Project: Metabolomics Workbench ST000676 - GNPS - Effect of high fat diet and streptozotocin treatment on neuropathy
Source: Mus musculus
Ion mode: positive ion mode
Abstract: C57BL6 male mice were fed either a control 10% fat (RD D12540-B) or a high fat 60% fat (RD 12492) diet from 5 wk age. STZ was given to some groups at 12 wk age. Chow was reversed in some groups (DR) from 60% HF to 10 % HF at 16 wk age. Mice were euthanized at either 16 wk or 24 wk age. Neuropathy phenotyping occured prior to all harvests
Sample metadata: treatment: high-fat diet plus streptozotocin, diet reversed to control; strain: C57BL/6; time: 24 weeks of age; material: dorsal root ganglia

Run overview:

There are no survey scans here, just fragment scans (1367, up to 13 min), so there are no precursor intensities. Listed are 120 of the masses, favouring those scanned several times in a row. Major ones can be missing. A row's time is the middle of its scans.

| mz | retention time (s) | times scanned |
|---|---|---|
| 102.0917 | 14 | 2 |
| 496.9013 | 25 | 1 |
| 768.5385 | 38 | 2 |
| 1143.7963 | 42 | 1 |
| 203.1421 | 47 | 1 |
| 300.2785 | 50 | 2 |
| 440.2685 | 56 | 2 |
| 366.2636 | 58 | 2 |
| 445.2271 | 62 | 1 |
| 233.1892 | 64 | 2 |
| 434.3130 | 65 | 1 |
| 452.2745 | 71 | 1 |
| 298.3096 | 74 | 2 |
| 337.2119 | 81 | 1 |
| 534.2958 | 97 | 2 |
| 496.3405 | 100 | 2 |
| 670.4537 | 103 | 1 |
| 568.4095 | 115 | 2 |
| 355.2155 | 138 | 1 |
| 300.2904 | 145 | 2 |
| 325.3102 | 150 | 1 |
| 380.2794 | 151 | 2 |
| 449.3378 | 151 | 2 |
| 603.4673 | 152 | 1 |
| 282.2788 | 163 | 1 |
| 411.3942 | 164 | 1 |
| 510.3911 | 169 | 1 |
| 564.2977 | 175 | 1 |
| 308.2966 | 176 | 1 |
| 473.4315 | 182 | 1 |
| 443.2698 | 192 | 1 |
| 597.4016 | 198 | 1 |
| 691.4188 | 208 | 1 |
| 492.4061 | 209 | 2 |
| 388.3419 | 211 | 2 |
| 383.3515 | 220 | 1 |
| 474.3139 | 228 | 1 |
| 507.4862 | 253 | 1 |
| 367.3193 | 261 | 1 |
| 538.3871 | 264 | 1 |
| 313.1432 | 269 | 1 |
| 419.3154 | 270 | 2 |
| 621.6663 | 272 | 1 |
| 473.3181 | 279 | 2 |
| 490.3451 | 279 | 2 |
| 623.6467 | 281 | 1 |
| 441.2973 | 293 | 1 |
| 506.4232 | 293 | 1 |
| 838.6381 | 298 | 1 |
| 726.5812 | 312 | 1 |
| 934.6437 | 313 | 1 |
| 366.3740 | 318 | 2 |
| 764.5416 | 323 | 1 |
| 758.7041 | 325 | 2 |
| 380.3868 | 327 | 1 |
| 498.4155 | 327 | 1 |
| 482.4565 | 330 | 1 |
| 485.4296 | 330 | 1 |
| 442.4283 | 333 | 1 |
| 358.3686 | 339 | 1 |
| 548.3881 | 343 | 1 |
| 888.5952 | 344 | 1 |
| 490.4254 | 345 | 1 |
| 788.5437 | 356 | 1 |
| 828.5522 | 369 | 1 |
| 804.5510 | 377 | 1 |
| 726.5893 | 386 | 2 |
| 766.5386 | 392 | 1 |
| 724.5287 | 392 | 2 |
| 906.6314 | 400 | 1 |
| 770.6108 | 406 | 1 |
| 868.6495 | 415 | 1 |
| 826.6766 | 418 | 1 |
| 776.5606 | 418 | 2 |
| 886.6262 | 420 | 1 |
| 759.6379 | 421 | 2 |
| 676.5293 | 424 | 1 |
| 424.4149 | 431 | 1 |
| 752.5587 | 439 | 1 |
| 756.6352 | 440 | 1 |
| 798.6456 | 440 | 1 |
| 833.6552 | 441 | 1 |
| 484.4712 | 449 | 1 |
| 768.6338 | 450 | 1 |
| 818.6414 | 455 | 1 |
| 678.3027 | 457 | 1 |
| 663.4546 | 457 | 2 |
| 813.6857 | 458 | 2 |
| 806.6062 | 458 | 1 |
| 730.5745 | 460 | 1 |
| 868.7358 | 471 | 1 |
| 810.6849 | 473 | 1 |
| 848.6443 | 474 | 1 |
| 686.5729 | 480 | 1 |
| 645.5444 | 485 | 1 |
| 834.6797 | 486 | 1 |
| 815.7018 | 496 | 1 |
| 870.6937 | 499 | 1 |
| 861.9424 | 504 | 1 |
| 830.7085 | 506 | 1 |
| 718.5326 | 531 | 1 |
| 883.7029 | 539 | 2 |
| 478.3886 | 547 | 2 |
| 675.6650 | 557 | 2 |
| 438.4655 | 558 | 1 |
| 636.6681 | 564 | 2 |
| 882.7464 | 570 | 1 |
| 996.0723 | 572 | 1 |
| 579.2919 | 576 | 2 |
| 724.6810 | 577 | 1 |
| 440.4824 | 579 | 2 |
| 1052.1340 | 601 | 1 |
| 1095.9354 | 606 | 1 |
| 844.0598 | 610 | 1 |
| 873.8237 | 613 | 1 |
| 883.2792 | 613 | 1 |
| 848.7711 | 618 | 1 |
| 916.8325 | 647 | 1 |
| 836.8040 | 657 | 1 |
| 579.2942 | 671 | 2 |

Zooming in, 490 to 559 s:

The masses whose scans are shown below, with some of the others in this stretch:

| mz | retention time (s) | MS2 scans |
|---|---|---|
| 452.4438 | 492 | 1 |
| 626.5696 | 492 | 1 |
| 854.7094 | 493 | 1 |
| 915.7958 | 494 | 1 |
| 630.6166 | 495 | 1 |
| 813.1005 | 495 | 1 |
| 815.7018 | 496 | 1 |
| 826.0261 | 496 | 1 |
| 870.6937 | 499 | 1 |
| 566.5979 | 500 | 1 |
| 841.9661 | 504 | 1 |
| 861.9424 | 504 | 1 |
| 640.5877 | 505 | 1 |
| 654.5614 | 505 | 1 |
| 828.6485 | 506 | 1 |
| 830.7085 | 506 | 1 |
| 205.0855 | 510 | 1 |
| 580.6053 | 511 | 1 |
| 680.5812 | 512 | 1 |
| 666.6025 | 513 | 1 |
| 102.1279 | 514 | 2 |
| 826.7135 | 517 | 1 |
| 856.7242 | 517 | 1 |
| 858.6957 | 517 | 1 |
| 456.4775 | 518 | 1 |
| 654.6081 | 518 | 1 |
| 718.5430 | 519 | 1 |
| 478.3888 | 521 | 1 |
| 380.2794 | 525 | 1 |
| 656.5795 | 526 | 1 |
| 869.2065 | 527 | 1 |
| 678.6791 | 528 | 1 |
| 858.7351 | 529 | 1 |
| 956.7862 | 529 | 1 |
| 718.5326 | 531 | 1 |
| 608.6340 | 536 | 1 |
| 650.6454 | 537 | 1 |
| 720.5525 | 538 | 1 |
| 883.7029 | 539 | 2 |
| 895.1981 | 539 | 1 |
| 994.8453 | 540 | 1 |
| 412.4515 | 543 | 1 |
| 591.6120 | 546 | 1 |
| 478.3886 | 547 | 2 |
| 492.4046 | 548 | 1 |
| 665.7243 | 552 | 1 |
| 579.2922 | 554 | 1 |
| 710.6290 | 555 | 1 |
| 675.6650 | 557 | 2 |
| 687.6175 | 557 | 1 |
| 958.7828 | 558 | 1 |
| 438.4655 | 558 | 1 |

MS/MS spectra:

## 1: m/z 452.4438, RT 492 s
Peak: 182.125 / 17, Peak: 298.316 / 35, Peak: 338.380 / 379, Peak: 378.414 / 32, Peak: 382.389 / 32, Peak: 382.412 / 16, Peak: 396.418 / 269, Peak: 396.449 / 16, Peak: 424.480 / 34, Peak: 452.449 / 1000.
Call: Candidate ion formulas, none certain: C29H58NO2+, score 0.24. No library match.

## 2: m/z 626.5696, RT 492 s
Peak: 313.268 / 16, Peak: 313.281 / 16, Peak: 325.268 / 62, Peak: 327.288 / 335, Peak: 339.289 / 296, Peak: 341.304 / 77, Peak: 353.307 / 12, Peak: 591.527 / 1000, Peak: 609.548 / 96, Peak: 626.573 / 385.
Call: Ion formula C38H76NO5+; adduct and structure open.

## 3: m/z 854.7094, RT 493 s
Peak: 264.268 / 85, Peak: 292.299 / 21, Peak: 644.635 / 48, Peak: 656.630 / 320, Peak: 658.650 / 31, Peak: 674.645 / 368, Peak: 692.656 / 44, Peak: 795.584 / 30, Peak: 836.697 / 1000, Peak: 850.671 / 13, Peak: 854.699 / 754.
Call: Tentatively the lipid HexCer 44:2;O3 (C50H95NO9, [M+H]+).
Annotated peaks:
264.268 C18H34N+
644.635 C43H82NO2+
674.645 C44H84NO3+
692.656 C44H86NO4+
836.697 C50H94NO8+ loss of H2O
854.699 C50H96NO9+ (precursor)

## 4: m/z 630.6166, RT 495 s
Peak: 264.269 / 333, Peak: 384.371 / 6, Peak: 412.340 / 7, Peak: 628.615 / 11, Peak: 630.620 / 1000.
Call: Probably Cer 42:2;O2, C42H81NO3, as [M+H-H2O]+.
Annotated peaks:
264.269 C18H34N+

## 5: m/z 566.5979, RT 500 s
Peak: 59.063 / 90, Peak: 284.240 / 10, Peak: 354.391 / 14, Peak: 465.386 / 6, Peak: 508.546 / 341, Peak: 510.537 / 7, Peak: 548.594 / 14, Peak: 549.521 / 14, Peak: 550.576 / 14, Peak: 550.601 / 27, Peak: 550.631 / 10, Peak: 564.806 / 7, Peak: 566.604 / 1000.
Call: Reads as inorganic or metal-containing ion.

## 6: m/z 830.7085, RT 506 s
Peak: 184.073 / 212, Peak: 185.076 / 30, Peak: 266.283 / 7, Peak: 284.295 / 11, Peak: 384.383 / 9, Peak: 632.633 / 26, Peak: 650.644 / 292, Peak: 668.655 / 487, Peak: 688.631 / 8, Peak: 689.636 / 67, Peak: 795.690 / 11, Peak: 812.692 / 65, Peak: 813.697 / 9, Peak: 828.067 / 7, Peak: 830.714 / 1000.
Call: Precursor loses C6H10O5 to 668.655, C6H12O6 to 650.644. Formula: undetermined. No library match.

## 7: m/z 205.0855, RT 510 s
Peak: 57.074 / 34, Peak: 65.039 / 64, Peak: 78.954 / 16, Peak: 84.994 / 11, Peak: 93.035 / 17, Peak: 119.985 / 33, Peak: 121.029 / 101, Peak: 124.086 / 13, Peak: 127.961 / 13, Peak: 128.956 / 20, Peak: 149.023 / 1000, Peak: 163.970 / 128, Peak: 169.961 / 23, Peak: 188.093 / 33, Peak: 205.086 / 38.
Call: Likely Monobutyl phthalate, CCCCOC(=O)c1ccccc1C(=O)O or a close isomer (C12H14O4, [M+H-H2O]+). Likely class: Benzene and substituted derivatives.
Annotated peaks:
65.039 C5H5+
121.029 C7H5O2+ loss of C5H8O
149.023 C8H5O3+ loss of C4H8
205.086 C12H13O3+ (precursor)
Candidates for C12H14O4 [M+H-H2O]+, with the chance of each:
Monobutyl phthalate, CCCCOC(=O)c1ccccc1C(=O)O, p=39%
not listed, p=61%

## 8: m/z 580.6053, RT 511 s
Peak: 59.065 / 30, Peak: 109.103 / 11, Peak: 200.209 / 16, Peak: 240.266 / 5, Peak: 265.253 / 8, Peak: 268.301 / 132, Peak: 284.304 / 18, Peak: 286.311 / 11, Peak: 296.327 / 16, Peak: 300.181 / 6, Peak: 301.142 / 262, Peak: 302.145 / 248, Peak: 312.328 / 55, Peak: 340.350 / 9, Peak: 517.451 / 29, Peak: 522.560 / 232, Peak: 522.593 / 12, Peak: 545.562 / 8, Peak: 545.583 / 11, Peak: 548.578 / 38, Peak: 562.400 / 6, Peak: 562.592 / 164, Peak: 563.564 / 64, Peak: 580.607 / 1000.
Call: Precursor loses H2O to 562.592, CH4O to 548.578. Formula: undetermined. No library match.

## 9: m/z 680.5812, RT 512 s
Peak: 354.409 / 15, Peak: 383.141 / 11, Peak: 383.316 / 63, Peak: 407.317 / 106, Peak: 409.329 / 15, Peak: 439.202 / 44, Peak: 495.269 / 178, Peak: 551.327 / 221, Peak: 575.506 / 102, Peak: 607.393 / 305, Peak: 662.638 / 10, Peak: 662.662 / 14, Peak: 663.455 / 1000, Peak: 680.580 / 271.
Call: Tentative composition C41H78NO6+. This scan alone may not settle the call. Much of the strong signal is not assigned to this ion.

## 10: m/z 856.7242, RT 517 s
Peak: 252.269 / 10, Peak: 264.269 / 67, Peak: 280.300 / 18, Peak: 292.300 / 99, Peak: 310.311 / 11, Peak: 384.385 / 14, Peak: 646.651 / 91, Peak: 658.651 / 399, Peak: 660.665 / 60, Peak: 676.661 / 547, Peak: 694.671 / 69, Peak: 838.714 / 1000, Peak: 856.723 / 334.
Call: Tentatively the lipid HexCer 44:1;O3 (C50H97NO9, [M+H]+).
Annotated peaks:
264.269 C18H34N+
292.300 C20H38N+
646.651 C43H84NO2+
658.651 C44H84NO2+
660.665 C44H86NO2+
676.661 C44H86NO3+
694.671 C44H88NO4+
838.714 C50H96NO8+ loss of H2O
856.723 C50H98NO9+ (precursor)

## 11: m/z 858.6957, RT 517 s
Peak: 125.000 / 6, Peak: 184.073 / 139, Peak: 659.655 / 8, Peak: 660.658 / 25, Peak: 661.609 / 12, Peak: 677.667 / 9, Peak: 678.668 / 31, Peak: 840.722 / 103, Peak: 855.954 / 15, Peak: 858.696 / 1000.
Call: [M+H]+ of PC 41:1, C49H96NO8P (rule-based lipid annotation). Sum composition; the individual chains are not resolved.
Annotated peaks:
125.000 C2H6O4P+
184.073 C5H15NO4P+
661.609 C43H81O4+
858.696 C49H97NO8P+ (precursor)

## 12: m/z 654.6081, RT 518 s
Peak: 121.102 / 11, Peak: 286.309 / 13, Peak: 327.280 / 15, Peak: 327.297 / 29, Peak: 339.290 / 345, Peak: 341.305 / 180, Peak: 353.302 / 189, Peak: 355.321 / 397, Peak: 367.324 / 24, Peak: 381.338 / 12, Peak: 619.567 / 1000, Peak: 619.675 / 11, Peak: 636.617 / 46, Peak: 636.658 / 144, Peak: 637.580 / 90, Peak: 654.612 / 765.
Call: Precursor loses H2O + NH3 to 619.567. Candidate ion formulas, none certain: C40H80NO5+, score 0.41. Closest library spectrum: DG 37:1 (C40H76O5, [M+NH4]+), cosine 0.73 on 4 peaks; too weak to name it.

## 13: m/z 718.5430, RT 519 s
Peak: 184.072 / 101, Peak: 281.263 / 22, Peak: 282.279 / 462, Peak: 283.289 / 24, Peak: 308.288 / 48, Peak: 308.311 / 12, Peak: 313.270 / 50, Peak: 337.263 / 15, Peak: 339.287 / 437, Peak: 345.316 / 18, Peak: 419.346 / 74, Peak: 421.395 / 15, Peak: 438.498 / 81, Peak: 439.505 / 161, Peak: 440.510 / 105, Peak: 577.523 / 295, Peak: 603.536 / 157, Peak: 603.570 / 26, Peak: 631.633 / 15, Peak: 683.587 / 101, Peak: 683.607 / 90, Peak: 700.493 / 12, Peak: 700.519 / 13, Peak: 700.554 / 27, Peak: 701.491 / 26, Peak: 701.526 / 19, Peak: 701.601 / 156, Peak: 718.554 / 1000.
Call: Tentative composition C39H77NO8P+. This scan alone may not settle the call.

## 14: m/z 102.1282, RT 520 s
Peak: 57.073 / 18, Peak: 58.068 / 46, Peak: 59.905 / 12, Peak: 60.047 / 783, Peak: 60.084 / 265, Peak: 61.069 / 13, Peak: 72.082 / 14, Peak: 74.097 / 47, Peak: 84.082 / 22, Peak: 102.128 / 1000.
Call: Tentative composition C6H16N+.

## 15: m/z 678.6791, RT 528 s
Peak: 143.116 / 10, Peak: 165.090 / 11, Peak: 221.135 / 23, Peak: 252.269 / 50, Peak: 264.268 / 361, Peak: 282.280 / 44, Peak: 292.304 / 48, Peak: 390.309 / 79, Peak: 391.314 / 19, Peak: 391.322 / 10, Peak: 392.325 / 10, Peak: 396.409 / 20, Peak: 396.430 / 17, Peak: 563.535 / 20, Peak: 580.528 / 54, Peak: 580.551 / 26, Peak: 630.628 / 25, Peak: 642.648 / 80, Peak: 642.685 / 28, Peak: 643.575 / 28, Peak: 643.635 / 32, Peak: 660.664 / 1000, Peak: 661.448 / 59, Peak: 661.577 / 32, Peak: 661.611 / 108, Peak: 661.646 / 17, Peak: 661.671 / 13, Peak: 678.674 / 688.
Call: Lipid: Cer 18:1;O2/26:0 (C44H87NO3, [M+H]+). Double-bond positions are not determined.
Annotated peaks:
252.269 C17H34N+
264.268 C18H34N+
282.280 C18H36NO+
660.664 C44H86NO2+ loss of H2O
678.674 C44H88NO3+ (precursor)

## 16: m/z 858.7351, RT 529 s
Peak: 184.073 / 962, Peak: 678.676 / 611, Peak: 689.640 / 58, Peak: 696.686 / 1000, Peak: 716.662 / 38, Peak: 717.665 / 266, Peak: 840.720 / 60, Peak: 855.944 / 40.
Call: [M+H]+ of PC O-42:1, C50H100NO7P (rule-based lipid annotation).
Annotated peaks:
184.073 C5H15NO4P+
678.676 C44H88NO3+
689.640 C45H85O4+
696.686 C44H90NO4+
840.720 C50H99NO6P+ loss of H2O

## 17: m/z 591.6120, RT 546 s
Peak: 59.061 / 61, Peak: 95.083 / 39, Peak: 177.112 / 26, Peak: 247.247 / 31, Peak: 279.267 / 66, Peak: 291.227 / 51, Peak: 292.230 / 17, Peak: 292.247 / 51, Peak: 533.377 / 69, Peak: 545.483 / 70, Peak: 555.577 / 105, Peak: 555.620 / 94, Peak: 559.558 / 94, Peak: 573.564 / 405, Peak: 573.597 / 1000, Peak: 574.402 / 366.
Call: Reads as inorganic or metal-containing ion.

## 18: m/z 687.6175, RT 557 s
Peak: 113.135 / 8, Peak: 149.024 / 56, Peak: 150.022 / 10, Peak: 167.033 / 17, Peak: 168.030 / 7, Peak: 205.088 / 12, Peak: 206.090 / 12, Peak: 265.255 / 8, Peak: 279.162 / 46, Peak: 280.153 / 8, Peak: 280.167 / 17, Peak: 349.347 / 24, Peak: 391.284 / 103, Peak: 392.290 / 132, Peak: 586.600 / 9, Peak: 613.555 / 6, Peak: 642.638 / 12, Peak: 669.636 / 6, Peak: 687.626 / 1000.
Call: Candidate ion formulas, none certain: C40H84N2O4P+, score 0.12. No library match.

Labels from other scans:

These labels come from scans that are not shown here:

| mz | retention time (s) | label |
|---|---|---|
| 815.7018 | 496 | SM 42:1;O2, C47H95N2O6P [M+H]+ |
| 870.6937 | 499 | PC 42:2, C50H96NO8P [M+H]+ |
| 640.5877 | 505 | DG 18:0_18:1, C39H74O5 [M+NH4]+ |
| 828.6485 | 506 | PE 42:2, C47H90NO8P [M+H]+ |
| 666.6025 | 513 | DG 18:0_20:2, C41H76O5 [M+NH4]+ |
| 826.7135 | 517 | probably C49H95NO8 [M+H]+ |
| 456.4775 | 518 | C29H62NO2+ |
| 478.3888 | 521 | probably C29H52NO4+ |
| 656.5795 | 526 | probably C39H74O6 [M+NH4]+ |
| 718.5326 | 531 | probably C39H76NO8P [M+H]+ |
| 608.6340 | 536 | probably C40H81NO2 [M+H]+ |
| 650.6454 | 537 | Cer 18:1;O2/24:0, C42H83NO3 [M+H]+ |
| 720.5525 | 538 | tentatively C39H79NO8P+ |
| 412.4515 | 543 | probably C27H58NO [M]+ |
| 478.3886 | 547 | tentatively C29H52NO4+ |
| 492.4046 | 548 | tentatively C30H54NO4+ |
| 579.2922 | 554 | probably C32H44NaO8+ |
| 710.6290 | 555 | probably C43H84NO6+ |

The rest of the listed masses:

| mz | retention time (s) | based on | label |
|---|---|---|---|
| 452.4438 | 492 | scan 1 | unknown |
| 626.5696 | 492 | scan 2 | probably C38H76NO5+ |
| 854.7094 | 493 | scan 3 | tentatively HexCer 44:2;O3, C50H95NO9 [M+H]+ |
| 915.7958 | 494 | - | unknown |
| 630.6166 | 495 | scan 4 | likely Cer 42:2;O2, C42H81NO3 [M+H-H2O]+ |
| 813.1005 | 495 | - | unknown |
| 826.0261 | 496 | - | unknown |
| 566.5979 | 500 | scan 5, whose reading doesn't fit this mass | unknown |
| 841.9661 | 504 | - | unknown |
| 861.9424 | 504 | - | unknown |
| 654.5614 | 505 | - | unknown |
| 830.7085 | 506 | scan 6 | unknown |
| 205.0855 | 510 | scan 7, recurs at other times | likely Monobutyl phthalate or an isomer, C12H14O4 [M+H-H2O]+, usually a lab contaminant (perhaps background, or a peak's tail) |
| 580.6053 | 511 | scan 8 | unknown |
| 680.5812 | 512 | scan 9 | tentatively C41H78NO6+ (the spectrum may be mixed) |
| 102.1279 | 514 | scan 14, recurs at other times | tentatively C6H16N+ (perhaps background, or a peak's tail) |
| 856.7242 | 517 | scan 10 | tentatively HexCer 44:1;O3, C50H97NO9 [M+H]+ |
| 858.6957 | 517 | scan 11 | PC 41:1, C49H96NO8P [M+H]+ |
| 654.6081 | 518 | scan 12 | unknown |
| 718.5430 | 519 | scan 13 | tentatively C39H77NO8P+ |
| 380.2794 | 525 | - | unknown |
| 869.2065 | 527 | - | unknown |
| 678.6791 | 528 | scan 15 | Cer 18:1;O2/26:0, C44H87NO3 [M+H]+ |
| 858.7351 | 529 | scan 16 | PC O-42:1, C50H100NO7P [M+H]+ |
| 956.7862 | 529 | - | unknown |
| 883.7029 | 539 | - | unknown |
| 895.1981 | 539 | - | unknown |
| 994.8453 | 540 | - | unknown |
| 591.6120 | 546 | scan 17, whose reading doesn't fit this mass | unknown |
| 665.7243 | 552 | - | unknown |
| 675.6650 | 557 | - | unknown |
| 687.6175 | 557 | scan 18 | unknown |
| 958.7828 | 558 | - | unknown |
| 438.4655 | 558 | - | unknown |